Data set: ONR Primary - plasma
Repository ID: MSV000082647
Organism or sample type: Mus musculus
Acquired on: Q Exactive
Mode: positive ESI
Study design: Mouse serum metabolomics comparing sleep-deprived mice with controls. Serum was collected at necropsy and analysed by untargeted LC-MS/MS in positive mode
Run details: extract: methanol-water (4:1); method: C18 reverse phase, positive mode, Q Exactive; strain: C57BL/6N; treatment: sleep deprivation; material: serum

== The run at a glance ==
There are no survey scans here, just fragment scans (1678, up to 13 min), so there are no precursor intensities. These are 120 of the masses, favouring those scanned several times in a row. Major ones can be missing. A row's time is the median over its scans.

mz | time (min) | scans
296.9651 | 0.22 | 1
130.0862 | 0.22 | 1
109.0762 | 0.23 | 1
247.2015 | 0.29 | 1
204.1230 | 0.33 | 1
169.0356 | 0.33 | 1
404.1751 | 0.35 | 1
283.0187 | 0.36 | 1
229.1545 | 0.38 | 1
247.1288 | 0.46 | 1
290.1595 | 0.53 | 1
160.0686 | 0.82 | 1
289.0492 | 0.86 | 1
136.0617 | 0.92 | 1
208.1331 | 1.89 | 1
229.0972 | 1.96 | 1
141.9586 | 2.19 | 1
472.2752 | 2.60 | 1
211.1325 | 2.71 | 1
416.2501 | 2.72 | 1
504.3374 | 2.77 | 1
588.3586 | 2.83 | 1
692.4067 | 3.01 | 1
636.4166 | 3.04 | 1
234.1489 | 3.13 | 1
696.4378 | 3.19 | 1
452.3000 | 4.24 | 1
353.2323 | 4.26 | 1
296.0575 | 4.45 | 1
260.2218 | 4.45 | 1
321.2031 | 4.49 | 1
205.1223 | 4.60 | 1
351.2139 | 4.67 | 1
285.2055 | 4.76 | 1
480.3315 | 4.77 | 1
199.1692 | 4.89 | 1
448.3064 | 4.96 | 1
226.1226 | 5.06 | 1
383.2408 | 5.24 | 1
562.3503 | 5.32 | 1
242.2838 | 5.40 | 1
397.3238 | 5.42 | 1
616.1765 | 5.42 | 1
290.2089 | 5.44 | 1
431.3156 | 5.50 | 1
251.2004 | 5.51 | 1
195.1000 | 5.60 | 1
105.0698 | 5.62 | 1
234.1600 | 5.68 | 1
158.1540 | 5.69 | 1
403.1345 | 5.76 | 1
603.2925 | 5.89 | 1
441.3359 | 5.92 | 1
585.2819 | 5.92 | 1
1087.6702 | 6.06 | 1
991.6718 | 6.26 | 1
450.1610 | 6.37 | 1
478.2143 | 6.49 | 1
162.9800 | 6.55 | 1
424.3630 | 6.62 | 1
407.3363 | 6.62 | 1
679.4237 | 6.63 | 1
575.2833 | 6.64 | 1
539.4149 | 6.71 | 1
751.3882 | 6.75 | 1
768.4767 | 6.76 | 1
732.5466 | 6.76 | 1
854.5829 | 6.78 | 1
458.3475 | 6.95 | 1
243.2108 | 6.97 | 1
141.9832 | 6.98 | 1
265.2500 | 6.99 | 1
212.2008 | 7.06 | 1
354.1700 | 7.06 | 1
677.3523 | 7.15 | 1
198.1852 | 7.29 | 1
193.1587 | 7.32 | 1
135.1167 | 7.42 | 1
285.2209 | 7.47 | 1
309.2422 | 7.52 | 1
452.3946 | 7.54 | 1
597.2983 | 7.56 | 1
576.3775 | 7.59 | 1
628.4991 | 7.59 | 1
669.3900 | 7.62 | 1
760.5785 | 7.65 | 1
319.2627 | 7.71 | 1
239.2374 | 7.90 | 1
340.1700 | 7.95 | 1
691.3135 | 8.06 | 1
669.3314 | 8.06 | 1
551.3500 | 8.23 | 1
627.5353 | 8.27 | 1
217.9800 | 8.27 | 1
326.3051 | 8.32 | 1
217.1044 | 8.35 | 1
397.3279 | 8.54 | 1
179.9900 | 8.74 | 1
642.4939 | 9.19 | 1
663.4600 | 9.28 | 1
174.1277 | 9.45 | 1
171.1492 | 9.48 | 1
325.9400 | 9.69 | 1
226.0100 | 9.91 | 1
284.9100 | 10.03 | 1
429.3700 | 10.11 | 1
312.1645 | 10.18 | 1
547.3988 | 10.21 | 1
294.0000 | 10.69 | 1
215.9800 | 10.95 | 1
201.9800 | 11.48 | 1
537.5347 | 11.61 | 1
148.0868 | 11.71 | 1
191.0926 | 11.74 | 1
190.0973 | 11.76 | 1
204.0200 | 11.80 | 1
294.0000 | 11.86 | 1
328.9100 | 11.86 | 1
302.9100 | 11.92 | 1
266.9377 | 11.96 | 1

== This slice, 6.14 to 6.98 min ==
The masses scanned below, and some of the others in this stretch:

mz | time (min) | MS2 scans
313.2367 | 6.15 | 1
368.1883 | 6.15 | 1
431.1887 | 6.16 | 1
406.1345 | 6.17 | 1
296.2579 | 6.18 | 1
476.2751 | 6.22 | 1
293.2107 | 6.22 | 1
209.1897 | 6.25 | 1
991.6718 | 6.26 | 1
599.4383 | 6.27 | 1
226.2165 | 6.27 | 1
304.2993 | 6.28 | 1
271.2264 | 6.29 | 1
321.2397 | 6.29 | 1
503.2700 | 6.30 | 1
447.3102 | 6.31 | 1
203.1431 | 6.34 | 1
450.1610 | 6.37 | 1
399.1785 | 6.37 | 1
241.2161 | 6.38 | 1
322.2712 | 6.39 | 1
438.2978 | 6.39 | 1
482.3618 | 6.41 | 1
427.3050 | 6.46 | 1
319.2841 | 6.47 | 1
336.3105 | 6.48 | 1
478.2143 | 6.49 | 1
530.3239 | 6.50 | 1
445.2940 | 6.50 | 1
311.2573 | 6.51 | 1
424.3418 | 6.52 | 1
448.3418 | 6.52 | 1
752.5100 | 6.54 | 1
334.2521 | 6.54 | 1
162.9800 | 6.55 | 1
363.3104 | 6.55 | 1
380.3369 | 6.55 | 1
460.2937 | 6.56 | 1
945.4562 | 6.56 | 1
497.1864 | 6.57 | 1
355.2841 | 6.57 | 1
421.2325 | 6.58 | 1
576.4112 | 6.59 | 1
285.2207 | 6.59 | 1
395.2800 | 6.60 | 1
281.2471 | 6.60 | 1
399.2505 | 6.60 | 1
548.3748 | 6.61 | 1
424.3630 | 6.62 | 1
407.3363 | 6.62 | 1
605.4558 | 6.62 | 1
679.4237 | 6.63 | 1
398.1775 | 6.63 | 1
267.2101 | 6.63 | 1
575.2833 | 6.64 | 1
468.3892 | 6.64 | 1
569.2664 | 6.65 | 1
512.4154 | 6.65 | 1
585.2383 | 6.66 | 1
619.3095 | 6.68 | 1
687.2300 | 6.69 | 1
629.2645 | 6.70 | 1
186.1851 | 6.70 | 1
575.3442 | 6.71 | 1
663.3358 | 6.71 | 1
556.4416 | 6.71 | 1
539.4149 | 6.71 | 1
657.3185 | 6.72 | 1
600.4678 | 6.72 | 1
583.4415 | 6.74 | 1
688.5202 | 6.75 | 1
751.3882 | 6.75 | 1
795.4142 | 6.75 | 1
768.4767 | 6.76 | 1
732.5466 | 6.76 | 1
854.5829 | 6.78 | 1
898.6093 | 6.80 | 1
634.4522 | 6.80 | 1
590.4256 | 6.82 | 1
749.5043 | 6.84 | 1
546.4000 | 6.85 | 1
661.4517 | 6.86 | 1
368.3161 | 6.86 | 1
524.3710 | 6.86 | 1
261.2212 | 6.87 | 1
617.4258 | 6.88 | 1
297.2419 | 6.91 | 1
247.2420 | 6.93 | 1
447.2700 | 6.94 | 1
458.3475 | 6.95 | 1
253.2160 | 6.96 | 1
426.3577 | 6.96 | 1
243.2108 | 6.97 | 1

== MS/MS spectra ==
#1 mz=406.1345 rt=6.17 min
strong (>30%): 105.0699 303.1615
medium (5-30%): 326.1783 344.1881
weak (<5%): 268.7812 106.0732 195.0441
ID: Mass differences fit SO3 to 326.1783. Low-mass fragments fit 105.0699 C8H9+. Formula candidates: C17H28NO6S2+, score 0.13.

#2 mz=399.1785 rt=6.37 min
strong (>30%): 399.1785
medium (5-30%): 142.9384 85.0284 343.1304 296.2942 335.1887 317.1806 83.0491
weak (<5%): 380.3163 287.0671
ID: Low-mass fragments fit 85.0284 C4H5O2+, 83.0491 C5H7O+.

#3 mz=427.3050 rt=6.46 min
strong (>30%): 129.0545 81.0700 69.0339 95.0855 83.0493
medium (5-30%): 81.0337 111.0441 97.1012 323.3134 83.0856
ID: Ion formula C24H43O6+; adduct and structure open. Likely class: Fatty Acyls.
Possible structures (probability): CCCCCC=CCC=CCCCCCCCC(=O)OC(CO)C1OCC(O)C1O as [M+H]+ (0.09); CCCCCCC(O)CC=CCCCCCCCC(=O)OC(CO)C1OCC(O)C1O as [M+H-H2O]+ (0.04); something else (0.87)
Fragment ions: 69.0339 C4H5O+; 81.0337 C5H5O+; 81.0700 C6H9+; 83.0493 C5H7O+; 83.0856 C6H11+; 95.0855 C7H11+; 97.1012 C7H13+; 111.0441 C6H7O2+; 129.0545 C6H9O3+

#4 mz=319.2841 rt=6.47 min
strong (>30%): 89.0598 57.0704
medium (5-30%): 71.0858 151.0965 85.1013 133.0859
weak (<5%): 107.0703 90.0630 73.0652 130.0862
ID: Ion formula C18H39O4+; adduct and structure open. Likely class: Organooxygen compounds.
Fragment ions: 57.0704 C4H9+; 71.0858 C5H11+; 85.1013 C6H13+; 107.0703 C4H11O3+; 151.0965 C6H15O4+

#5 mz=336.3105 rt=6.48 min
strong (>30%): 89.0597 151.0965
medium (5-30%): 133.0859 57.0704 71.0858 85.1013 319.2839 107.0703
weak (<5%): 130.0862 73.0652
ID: [M+NH4]+ of C18H38O4; a weak lead is Triethylene Glycol Monododecyl Ether, CCCCCCCCCCCCOCCOCCOCCO or something close to it. Likely class: Organooxygen compounds.
Fragment ions: 57.0704 C4H9+; 71.0858 C5H11+; 85.1013 C6H13+; 107.0703 C4H11O3+; 151.0965 C6H15O4+; 319.2839 C18H39O4+ (NH3 lost)

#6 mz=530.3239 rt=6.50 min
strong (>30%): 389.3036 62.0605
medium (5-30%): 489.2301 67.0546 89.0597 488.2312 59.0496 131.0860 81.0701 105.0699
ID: Lipid: LPE 22:4 (C27H48NO7P, [M+H]+). The chain is known only by its carbons and double bonds.
Fragment ions: 59.0496 C3H7O+; 62.0605 C2H8NO+; 67.0546 C5H7+; 81.0701 C6H9+; 105.0699 C8H9+; 131.0860 C10H11+

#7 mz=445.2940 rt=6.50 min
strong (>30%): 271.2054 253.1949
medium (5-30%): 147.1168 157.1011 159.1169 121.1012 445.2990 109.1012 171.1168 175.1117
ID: Ion C27H41O5+, likely [M+H]+ of C27H40O5; structure open. Likely class: Steroids and steroid derivatives.
Fragment ions: 109.1012 C8H13+; 121.1012 C9H13+; 147.1168 C11H15+; 157.1011 C12H13+; 159.1169 C12H15+; 171.1168 C13H15+; 175.1117 C12H15O+; 253.1949 C19H25+; 271.2054 C19H27O+; 445.2990 C27H41O5+ (precursor)

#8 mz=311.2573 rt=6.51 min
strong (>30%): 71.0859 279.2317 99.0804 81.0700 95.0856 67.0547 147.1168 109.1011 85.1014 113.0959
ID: Ion formula C19H35O3+; adduct and structure open. Likely class: Fatty Acyls.
Fragment ions: 67.0547 C5H7+; 71.0859 C5H11+; 81.0700 C6H9+; 85.1014 C6H13+; 95.0856 C7H11+; 99.0804 C6H11O+; 109.1011 C8H13+; 113.0959 C7H13O+; 147.1168 C11H15+; 279.2317 C18H31O2+ (CH4O lost)

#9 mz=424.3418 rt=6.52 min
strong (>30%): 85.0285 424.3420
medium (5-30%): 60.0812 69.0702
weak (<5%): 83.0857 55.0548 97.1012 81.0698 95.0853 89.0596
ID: Ion formula C25H46NO4+; adduct and structure open. Likely class: Fatty Acyls.
Fragment ions: 60.0812 C3H10N+; 69.0702 C5H9+; 83.0857 C6H11+; 85.0285 C4H5O2+; 424.3420 C25H46NO4+ (precursor)

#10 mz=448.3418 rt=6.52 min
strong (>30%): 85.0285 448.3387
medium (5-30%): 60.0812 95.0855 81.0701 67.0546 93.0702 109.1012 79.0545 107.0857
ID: [M+H]+ of C27H45NO4. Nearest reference: CAR 20:4; the fit is partial. Class: acylcarnitine.
Fragment ions: 60.0812 C3H10N+; 67.0546 C5H7+; 79.0545 C6H7+; 81.0701 C6H9+; 85.0285 C4H5O2+; 93.0702 C7H9+; 95.0855 C7H11+; 107.0857 C8H11+; 109.1012 C8H13+; 448.3387 C27H46NO4+ (precursor)

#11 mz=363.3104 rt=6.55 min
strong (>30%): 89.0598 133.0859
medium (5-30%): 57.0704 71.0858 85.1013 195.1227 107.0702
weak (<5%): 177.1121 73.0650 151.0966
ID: [M+H]+ of 3,6,9,12-Tetraoxatetracosan-1-ol (C20H42O5); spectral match. CCCCCCCCCCCCOCCOCCOCCOCCO Branching and double-bond position are not determined by this spectrum.
Fragment ions: 57.0704 C4H9+; 71.0858 C5H11+; 73.0650 C4H9O+; 85.1013 C6H13+; 107.0702 C4H11O3+; 151.0966 C6H15O4+; 195.1227 C8H19O5+

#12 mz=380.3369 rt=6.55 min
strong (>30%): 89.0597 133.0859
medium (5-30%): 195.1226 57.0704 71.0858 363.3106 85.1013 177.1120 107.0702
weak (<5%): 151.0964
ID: Comes out with scan 11, and together they fit one molecule, C20H42O5, as [M+H]+ there and [M+NH4]+ here. [M+NH4]+ of C20H42O5: 3,6,9,12-Tetraoxatetracosan-1-ol, CCCCCCCCCCCCOCCOCCOCCOCCO, or an isomer much like it. Likely class: Organooxygen compounds.
Possible structures for C20H42O5 [M+NH4]+ (probability): 3,6,9,12-Tetraoxatetracosan-1-ol, CCCCCCCCCCCCOCCOCCOCCOCCO (0.40); 2-[2-[2-[2-(5-methylundecoxy)ethoxy]ethoxy]ethoxy]ethanol, CCCCCCC(C)CCCCOCCOCCOCCOCCO (0.05); something else (0.55)
Fragment ions: 57.0704 C4H9+; 71.0858 C5H11+; 85.1013 C6H13+; 107.0702 C4H11O3+; 151.0964 C6H15O4+; 195.1226 C8H19O5+; 363.3106 C20H43O5+ (NH3 lost)

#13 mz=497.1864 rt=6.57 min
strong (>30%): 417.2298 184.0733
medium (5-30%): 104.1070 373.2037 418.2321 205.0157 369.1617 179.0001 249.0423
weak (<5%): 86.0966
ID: Mass differences fit SO3 to 417.2298. Low-mass fragments fit 104.1070 C5H14NO+. Possible markers: 104.1070 (choline). Formula candidates: C23H34N2O6PS+, score 0.38.

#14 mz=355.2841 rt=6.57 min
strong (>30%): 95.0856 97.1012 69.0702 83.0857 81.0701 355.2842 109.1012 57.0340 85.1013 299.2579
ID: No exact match. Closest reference: MG 16:1 ([M+H-H2O]+ 311.2581), shifted by +44.0262 (+C2H4O). That gives C21H39O4+. The scaffold is a hypothesis.
Fragment ions: 57.0340 C3H5O+; 69.0702 C5H9+; 81.0701 C6H9+; 83.0857 C6H11+; 85.1013 C6H13+; 95.0856 C7H11+; 97.1012 C7H13+; 109.1012 C8H13+; 355.2842 C21H39O4+ (precursor)

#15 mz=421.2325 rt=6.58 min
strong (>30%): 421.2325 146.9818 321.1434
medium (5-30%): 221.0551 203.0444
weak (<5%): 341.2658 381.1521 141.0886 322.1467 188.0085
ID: Ion C18H39NaO7P+, likely [M+Na]+ of C18H39O7P; structure open. Likely class: Organic phosphoric acids and derivatives.
Possible structures for C18H39O7P [M+Na]+ (probability): Tri(butoxyethyl)phosphate, CCCCOCCOP(=O)(OCCOCCCC)OCCOCCCC (0.17); something else (0.83)
Fragment ions: 141.0886 C6H14NaO2+; 146.9818 C2H5NaO4P+; 203.0444 C6H13NaO4P+; 221.0551 C6H15NaO5P+; 321.1434 C12H27NaO6P+; 341.2658 C18H38NaO4+ (HPO3 lost); 421.2325 C18H39NaO7P+ (precursor)

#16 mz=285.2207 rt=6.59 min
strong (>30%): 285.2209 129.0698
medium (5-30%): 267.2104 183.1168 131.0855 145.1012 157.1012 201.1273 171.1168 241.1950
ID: Ion formula C20H29O+; adduct and structure open.
Fragment ions: 129.0698 C10H9+; 131.0855 C10H11+; 145.1012 C11H13+; 157.1012 C12H13+; 171.1168 C13H15+; 183.1168 C14H15+; 201.1273 C14H17O+ (C6H12 lost); 241.1950 C18H25+ (C2H4O lost); 267.2104 C20H27+ (H2O lost); 285.2209 C20H29O+ (precursor)

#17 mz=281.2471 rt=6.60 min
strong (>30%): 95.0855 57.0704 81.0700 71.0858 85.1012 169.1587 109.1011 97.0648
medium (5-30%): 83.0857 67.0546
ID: Ion formula C18H33O2+; adduct and structure open. Likely class: Fatty Acyls.
Fragment ions: 57.0704 C4H9+; 67.0546 C5H7+; 71.0858 C5H11+; 81.0700 C6H9+; 83.0857 C6H11+; 85.1012 C6H13+; 95.0855 C7H11+; 97.0648 C6H9O+; 109.1011 C8H13+; 169.1587 C11H21O+

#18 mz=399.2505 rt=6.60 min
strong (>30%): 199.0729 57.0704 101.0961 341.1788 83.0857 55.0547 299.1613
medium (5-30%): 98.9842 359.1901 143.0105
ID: Elutes with scan 15, and together they fit one molecule, C18H39O7P, as [M+Na]+ there and [M+H]+ here. [M+H]+ of C18H39O7P; best candidate, uncertain: Tri(butoxyethyl)phosphate, CCCCOCCOP(=O)(OCCOCCCC)OCCOCCCC. Likely class: Organic phosphoric acids and derivatives.
Possible structures for C18H39O7P [M+H]+ (probability): Tri(butoxyethyl)phosphate, CCCCOCCOP(=O)(OCCOCCCC)OCCOCCCC (0.65); tris(2-butan-2-yloxyethyl) phosphate, CCC(C)OCCOP(=O)(OCCOC(C)CC)OCCOC(C)CC (0.05); tris[2-(2-methylpropoxy)ethyl] phosphate, CC(C)COCCOP(=O)(OCCOCC(C)C)OCCOCC(C)C (0.05); something else (0.25)
Fragment ions: 55.0547 C4H7+; 57.0704 C4H9+; 83.0857 C6H11+; 98.9842 H4O4P+; 101.0961 C6H13O+; 143.0105 C2H8O5P+; 199.0729 C6H16O5P+; 299.1613 C12H28O6P+

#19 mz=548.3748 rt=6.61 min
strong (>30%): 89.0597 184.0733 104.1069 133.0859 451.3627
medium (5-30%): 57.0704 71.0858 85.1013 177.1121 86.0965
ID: Low-mass fragments fit 133.0859 C6H13O3+, 104.1069 C5H14NO+, 89.0597 C4H9O2+, 86.0965 C5H12N+, 85.1013 C6H13+, 71.0858 C5H11+, 57.0704 C4H9+. Possible markers: 133.0859 (polyethylene glycol unit), 104.1069 (choline), 89.0597 (polyethylene glycol unit).

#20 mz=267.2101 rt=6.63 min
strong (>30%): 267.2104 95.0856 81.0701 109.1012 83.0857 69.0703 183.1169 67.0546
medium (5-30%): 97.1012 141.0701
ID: Ion formula C20H27+; adduct and structure open.
Fragment ions: 67.0546 C5H7+; 69.0703 C5H9+; 81.0701 C6H9+; 83.0857 C6H11+; 95.0856 C7H11+; 97.1012 C7H13+; 109.1012 C8H13+; 141.0701 C11H9+; 183.1169 C14H15+ (C6H12 lost); 267.2104 C20H27+ (precursor)

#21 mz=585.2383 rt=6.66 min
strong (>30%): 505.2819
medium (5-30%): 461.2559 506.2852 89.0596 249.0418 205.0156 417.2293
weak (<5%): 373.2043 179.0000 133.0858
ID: Mass differences fit SO3 to 505.2819. Low-mass fragments fit 89.0596 C4H9O2+.

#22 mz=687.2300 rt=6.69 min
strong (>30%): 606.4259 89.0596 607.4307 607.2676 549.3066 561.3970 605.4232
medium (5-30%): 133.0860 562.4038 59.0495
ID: Low-mass fragments fit 133.0860 C6H13O3+, 89.0596 C4H9O2+, 59.0495 C3H7O+. Possible markers: 89.0596 (polyethylene glycol unit).

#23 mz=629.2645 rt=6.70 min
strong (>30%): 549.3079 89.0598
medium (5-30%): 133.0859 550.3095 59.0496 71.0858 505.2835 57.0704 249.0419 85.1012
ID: Mass differences fit SO3 to 549.3079. Low-mass fragments fit 133.0859 C6H13O3+, 89.0598 C4H9O2+, 85.1012 C6H13+, 71.0858 C5H11+, 59.0496 C3H7O+, 57.0704 C4H9+. Possible markers: 133.0859 (polyethylene glycol unit), 89.0598 (polyethylene glycol unit).

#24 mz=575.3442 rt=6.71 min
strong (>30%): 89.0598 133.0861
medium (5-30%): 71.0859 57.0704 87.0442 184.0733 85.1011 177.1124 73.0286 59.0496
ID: [M+H]+ of C26H54O11S; a weak lead is CCCCCCCCCCCCOCCOCCOCCOCCOCCOCCOCCOS(=O)(=O)O or something close to it.
Fragment ions: 57.0704 C4H9+; 59.0496 C3H7O+; 71.0859 C5H11+; 73.0286 C3H5O2+; 85.1011 C6H13+; 87.0442 C4H7O2+; 89.0598 C4H9O2+; 133.0861 C6H13O3+; 177.1124 C8H17O4+

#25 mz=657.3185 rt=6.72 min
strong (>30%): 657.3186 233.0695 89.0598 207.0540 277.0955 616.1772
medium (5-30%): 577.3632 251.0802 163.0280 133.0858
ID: Mass differences fit SO3 to 577.3632. Low-mass fragments fit 133.0858 C6H13O3+, 89.0598 C4H9O2+. Possible markers: 133.0858 (polyethylene glycol unit), 89.0598 (polyethylene glycol unit).

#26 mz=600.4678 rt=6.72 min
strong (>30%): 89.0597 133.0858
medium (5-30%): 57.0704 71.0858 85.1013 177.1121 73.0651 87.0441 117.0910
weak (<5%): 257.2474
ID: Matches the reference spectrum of Polidocanol. Formula C30H62O10, ion [M+NH4]+, structure CCCCCCCCCCCCOCCOCCOCCOCCOCCOCCOCCOCCOCCO. The spectrum does not place double bonds or branches. Class: Organic oxygen compounds / Organooxygen compounds.
Fragment ions: 57.0704 C4H9+; 71.0858 C5H11+; 73.0651 C4H9O+; 85.1013 C6H13+; 87.0441 C4H7O2+; 89.0597 C4H9O2+; 117.0910 C6H13O2+; 133.0858 C6H13O3+; 177.1121 C8H17O4+; 257.2474 C16H33O2+

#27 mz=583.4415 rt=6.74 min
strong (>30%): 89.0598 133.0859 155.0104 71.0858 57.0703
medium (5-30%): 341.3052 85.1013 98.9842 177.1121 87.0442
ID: Elutes with scan 26, and together they fit one molecule, C30H62O10, as [M+NH4]+ there and [M+H]+ here. [M+H]+ of C30H62O10; probably Polidocanol, CCCCCCCCCCCCOCCOCCOCCOCCOCCOCCOCCOCCOCCO or a near isomer. Likely class: Organooxygen compounds.
Fragment ions: 57.0703 C4H9+; 71.0858 C5H11+; 85.1013 C6H13+; 87.0442 C4H7O2+; 89.0598 C4H9O2+; 133.0859 C6H13O3+; 177.1121 C8H17O4+

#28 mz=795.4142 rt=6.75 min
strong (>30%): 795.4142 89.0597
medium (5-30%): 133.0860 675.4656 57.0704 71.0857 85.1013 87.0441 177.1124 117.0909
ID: Low-mass fragments fit 133.0860 C6H13O3+, 117.0909 C6H13O2+, 89.0597 C4H9O2+, 87.0441 C4H7O2+, 85.1013 C6H13+, 71.0857 C5H11+, 57.0704 C4H9+. Possible markers: 133.0860 (polyethylene glycol unit), 89.0597 (polyethylene glycol unit).

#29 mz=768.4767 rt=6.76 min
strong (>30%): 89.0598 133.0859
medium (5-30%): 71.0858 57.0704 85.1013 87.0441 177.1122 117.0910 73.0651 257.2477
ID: Tentative composition C34H74NO15S+.
Possible structures for C34H70O15S [M+NH4]+ (probability): CCCCCCCCCCCCOCCOCCOCCOCCOCCOCCOCCOCCOCCOCCOCCOS(=O)(=O)O (0.49); something else (0.51)
Fragment ions: 57.0704 C4H9+; 71.0858 C5H11+; 73.0651 C4H9O+; 85.1013 C6H13+; 87.0441 C4H7O2+; 89.0598 C4H9O2+; 117.0910 C6H13O2+; 133.0859 C6H13O3+; 177.1122 C8H17O4+; 257.2477 C16H33O2+

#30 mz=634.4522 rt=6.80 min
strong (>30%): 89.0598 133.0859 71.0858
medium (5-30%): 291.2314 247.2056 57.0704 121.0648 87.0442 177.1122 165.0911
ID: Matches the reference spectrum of Nonoxynol-9. Formula C33H60O10, ion [M+NH4]+, structure C(O)COCCOCCOCCOCCOCCOCCOCCOCCOc1ccc(CCCCCCCCC)cc1. (Phenol ethers).
Fragment ions: 57.0704 C4H9+ from *CCCC; 71.0858 C5H11+ from *CCCCC; 87.0442 C4H7O2+; 89.0598 C4H9O2+ from *CCOCCO; 121.0648 C8H9O+; 133.0859 C6H13O3+ from *CCOCCOCCO; 165.0911 C10H13O2+; 177.1122 C8H17O4+ from *CCOCCOCCOCCO; 247.2056 C17H27O+ from *CCOc1ccc(CCCCCCCCC)cc1; 291.2314 C19H31O2+ from *CCOCCOc1ccc(CCCCCCCCC)cc1

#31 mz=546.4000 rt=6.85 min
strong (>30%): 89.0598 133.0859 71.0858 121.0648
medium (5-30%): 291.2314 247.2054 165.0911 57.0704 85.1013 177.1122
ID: Ion formula C29H56NO8+; adduct and structure open. Likely class: Benzene and substituted derivatives.
Fragment ions: 57.0704 C4H9+; 71.0858 C5H11+; 85.1013 C6H13+; 121.0648 C8H9O+; 165.0911 C10H13O2+; 247.2054 C17H27O+; 291.2314 C19H31O2+

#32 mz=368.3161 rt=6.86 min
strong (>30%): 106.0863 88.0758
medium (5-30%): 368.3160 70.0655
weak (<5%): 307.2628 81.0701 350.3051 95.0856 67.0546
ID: Lipid FA 18:2 amide of diethanolamine (C22H41NO3, [M+H]+); chains and positions are not fixed.
Fragment ions: 70.0655 C4H8N+; 88.0758 C4H10NO+; 106.0863 C4H12NO2+; 307.2628 C20H35O2+ (C2H7NO lost); 368.3160 C22H42NO3+ (precursor)

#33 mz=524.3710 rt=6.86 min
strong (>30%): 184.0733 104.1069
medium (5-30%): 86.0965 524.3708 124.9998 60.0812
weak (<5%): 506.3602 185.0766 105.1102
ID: Lipid: LPC 18:0 (C26H54NO7P, [M+H]+).
Fragment ions: 60.0812 C3H10N+; 86.0965 C5H12N+; 104.1069 C5H14NO+; 124.9998 C2H6O4P+; 184.0733 C5H15NO4P+; 506.3602 C26H53NO6P+ (H2O lost); 524.3708 C26H55NO7P+ (precursor)

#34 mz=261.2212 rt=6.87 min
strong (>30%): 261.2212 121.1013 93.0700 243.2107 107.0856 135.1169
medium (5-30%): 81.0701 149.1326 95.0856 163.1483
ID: Ion formula C18H29O+; adduct and structure open.
Fragment ions: 81.0701 C6H9+; 93.0700 C7H9+; 95.0856 C7H11+; 107.0856 C8H11+; 121.1013 C9H13+; 135.1169 C10H15+; 149.1326 C11H17+; 163.1483 C12H19+ (C6H10O lost); 243.2107 C18H27+ (H2O lost); 261.2212 C18H29O+ (precursor)

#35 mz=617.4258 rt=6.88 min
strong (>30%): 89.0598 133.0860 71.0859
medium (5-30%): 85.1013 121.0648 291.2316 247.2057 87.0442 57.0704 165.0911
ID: Comes out with scan 30, and together they fit one molecule, C33H60O10, as [M+NH4]+ there and [M+H]+ here. Likely Nonoxynol-9, CCCCCCCCCc1ccc(OCCOCCOCCOCCOCCOCCOCCOCCOCCO)cc1 (C33H60O10, [M+H]+). Likely class: Phenol ethers.
Possible structures for C33H60O10 [M+H]+ (probability): Nonoxynol-9, CCCCCCCCCc1ccc(OCCOCCOCCOCCOCCOCCOCCOCCOCCO)cc1 (0.75); CCC(C)CC(C)(CC)c1ccc(OCCOCCOCCOCCOCCOCCOCCOCCOCCO)cc1 (0.04); something else (0.21)
Fragment ions: 57.0704 C4H9+ from *CCCC; 71.0859 C5H11+ from *CCCCC; 85.1013 C6H13+ from *CCCCCC; 87.0442 C4H7O2+; 89.0598 C4H9O2+ from *CCOCCO; 121.0648 C8H9O+; 133.0860 C6H13O3+ from *CCOCCOCCO; 165.0911 C10H13O2+; 247.2057 C17H27O+ from *CCOc1ccc(CCCCCCCCC)cc1; 291.2316 C19H31O2+ from *CCOCCOc1ccc(CCCCCCCCC)cc1

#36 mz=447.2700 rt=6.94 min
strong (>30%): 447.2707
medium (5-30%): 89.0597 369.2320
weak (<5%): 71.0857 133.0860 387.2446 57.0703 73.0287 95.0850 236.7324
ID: Low-mass fragments fit 133.0860 C6H13O3+, 95.0850 C7H11+, 89.0597 C4H9O2+, 73.0287 C3H5O2+, 71.0857 C5H11+, 57.0703 C4H9+. Possible markers: 133.0860 (polyethylene glycol unit), 89.0597 (polyethylene glycol unit).

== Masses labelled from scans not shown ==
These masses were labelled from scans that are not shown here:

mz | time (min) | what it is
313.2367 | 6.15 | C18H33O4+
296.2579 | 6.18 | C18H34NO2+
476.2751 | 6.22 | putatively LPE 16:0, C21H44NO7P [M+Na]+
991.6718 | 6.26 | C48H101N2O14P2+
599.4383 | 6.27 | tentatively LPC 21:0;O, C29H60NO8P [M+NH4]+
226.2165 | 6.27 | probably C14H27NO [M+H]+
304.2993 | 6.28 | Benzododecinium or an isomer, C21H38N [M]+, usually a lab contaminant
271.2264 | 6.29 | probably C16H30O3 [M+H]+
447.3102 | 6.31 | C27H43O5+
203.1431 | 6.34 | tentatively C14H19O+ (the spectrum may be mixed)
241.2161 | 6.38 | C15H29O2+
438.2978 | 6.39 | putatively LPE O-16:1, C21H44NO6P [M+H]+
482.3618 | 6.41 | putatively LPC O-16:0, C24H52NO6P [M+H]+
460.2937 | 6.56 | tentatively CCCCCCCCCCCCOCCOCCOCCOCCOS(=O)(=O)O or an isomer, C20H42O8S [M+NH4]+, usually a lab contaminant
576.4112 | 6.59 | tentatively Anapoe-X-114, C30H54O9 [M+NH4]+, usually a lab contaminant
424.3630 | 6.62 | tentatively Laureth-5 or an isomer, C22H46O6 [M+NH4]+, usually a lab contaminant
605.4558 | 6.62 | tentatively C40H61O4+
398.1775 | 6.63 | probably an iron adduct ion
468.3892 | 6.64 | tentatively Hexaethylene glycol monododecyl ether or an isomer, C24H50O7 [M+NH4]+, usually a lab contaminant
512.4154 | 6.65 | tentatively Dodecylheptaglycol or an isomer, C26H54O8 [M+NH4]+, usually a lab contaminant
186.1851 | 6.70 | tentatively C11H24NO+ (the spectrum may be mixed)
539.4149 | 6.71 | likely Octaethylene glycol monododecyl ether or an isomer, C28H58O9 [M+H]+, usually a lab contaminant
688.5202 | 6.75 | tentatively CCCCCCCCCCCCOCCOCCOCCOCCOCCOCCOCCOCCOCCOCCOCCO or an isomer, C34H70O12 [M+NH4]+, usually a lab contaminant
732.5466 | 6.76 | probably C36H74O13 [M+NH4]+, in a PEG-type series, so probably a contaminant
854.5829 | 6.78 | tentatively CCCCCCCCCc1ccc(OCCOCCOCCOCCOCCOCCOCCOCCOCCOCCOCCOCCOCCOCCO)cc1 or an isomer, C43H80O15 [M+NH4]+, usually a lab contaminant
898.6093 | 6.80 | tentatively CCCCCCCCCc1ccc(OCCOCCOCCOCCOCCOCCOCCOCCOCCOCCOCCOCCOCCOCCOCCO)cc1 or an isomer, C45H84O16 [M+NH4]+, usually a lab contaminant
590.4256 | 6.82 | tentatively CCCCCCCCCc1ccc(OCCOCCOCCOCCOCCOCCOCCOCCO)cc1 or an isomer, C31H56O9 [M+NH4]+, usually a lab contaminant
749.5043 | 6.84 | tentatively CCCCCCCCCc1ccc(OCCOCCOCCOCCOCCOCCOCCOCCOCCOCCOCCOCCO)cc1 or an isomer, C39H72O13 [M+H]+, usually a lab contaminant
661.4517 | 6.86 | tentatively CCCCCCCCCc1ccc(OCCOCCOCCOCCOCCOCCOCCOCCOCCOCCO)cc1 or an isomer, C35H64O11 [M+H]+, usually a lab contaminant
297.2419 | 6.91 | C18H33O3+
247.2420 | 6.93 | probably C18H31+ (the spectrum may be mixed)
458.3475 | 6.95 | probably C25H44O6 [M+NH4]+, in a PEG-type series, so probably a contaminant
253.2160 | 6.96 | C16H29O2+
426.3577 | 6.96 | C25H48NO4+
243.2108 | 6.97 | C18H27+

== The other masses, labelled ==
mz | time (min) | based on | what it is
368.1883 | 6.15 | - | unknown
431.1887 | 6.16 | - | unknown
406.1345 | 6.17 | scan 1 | unknown
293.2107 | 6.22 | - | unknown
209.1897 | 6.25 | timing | probably [M+H-NH3]+ of the molecule that gives 226.2165 (C14H27NO)
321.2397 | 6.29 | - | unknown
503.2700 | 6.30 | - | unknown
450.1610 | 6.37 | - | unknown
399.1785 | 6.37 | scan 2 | unknown
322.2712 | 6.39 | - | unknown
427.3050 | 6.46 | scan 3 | C24H43O6+
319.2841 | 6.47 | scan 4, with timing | probably [M+H]+ of the molecule that gives 336.3105 (tentatively Triethylene Glycol Monododecyl Ether or an isomer), usually a lab contaminant
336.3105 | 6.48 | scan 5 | tentatively Triethylene Glycol Monododecyl Ether or an isomer, C18H38O4 [M+NH4]+, usually a lab contaminant
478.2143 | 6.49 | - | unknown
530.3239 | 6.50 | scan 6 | LPE 22:4, C27H48NO7P [M+H]+
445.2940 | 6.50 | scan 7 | probably C27H40O5 [M+H]+
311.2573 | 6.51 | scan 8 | C19H35O3+
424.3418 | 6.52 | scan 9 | C25H46NO4+
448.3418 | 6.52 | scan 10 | tentatively CAR 20:4 or an isomer, C27H45NO4 [M+H]+
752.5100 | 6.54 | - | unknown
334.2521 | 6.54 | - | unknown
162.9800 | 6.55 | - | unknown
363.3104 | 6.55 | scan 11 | putatively 3,6,9,12-Tetraoxatetracosan-1-ol or an isomer, C20H42O5 [M+H]+, usually a lab contaminant
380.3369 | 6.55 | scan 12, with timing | probably [M+NH4]+ of the molecule that gives 363.3104 (putatively 3,6,9,12-Tetraoxatetracosan-1-ol or an isomer), usually a lab contaminant
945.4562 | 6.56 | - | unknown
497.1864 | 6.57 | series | likely a PEG-type polymer or detergent, in a series with steps of C2H4O
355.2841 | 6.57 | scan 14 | C21H39O4+
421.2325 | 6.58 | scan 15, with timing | probably [M+Na]+ of the molecule that gives 399.2505 (tentatively Tri(butoxyethyl)phosphate), usually a lab contaminant
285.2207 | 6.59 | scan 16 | C20H29O+
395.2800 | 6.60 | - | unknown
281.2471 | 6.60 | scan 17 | C18H33O2+
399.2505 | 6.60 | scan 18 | tentatively Tri(butoxyethyl)phosphate, C18H39O7P [M+H]+, usually a lab contaminant
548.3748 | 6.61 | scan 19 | unknown
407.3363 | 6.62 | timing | probably [M+H]+ of the molecule that gives 424.3630 (tentatively Laureth-5 or an isomer), usually a lab contaminant
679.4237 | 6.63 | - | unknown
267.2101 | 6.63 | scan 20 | C20H27+
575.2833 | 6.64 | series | likely a PEG-type polymer or detergent, in a series with steps of C2H4O
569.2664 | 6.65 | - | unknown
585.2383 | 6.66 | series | likely a PEG-type polymer or detergent, in a series with steps of C2H4O
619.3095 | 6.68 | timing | probably [M+2Na-H]+ of the molecule that gives 575.3442 (tentatively CCCCCCCCCCCCOCCOCCOCCOCCOCCOCCOCCOS(=O)(=O)O or an isomer), usually a lab contaminant
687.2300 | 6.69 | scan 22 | unknown
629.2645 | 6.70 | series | likely a PEG-type polymer or detergent, in a series with steps of C2H4O
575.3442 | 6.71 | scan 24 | tentatively CCCCCCCCCCCCOCCOCCOCCOCCOCCOCCOCCOS(=O)(=O)O or an isomer, C26H54O11S [M+H]+, usually a lab contaminant
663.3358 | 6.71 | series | likely a PEG-type polymer or detergent, in a series with steps of C2H4O
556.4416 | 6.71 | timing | probably [M+NH4]+ of the molecule that gives 539.4149 (likely Octaethylene glycol monododecyl ether or an isomer), usually a lab contaminant
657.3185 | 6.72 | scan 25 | unknown
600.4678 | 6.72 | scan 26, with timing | probably [M+NH4]+ of the molecule that gives 583.4415 (likely Polidocanol or an isomer), usually a lab contaminant
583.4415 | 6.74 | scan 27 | likely Polidocanol or an isomer, C30H62O10 [M+H]+, usually a lab contaminant
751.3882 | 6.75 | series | likely a PEG-type polymer or detergent, in a series with steps of C2H4O
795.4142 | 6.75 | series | likely a PEG-type polymer or detergent, in a series with steps of C2H4O
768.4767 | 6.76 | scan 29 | tentatively C34H74NO15S+
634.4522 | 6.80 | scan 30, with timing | probably [M+NH4]+ of the molecule that gives 617.4258 (likely Nonoxynol-9), usually a lab contaminant
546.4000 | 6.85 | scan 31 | C29H56NO8+, in a PEG-type series, so probably a contaminant
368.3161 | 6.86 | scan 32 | FA 18:2 amide of diethanolamine, C22H41NO3 [M+H]+, usually a lab contaminant
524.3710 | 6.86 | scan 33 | LPC 18:0, C26H54NO7P [M+H]+
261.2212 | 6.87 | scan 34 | C18H29O+
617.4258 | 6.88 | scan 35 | likely Nonoxynol-9, C33H60O10 [M+H]+, usually a lab contaminant
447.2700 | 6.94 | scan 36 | unknown

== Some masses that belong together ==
- At 6.27 min, 2 masses probably come from one molecule, C14H27NO: 226.2165 [M+H]+ and 209.1897 [M+H-NH3]+.
- At 6.48 min, 2 masses probably come from one molecule, tentatively Triethylene Glycol Monododecyl Ether or an isomer (C18H38O4), usually a lab contaminant: 336.3105 [M+NH4]+ and 319.2841 [M+H]+.
- At 6.55 min, 2 masses probably come from one molecule, putatively 3,6,9,12-Tetraoxatetracosan-1-ol or an isomer (C20H42O5), usually a lab contaminant: 363.3104 [M+H]+ and 380.3369 [M+NH4]+.
- At 6.60 min, 2 masses probably come from one molecule, tentatively Tri(butoxyethyl)phosphate (C18H39O7P), usually a lab contaminant: 399.2505 [M+H]+ and 421.2325 [M+Na]+.
- At 6.62 min, 2 masses probably come from one molecule, tentatively Laureth-5 or an isomer (C22H46O6), usually a lab contaminant: 424.3630 [M+NH4]+ and 407.3363 [M+H]+.
- At 6.71 min, 2 masses probably come from one molecule, tentatively CCCCCCCCCCCCOCCOCCOCCOCCOCCOCCOCCOS(=O)(=O)O or an isomer (C26H54O11S), usually a lab contaminant: 575.3442 [M+H]+ and 619.3095 [M+2Na-H]+.
- At 6.71 min, 2 masses probably come from one molecule, likely Octaethylene glycol monododecyl ether or an isomer (C28H58O9), usually a lab contaminant: 539.4149 [M+H]+ and 556.4416 [M+NH4]+.
- At 6.74 min, 2 masses probably come from one molecule, likely Polidocanol or an isomer (C30H62O10), usually a lab contaminant: 583.4415 [M+H]+ and 600.4678 [M+NH4]+.
- At 6.88 min, 2 masses probably come from one molecule, likely Nonoxynol-9 (C33H60O10), usually a lab contaminant: 617.4258 [M+H]+ and 634.4522 [M+NH4]+.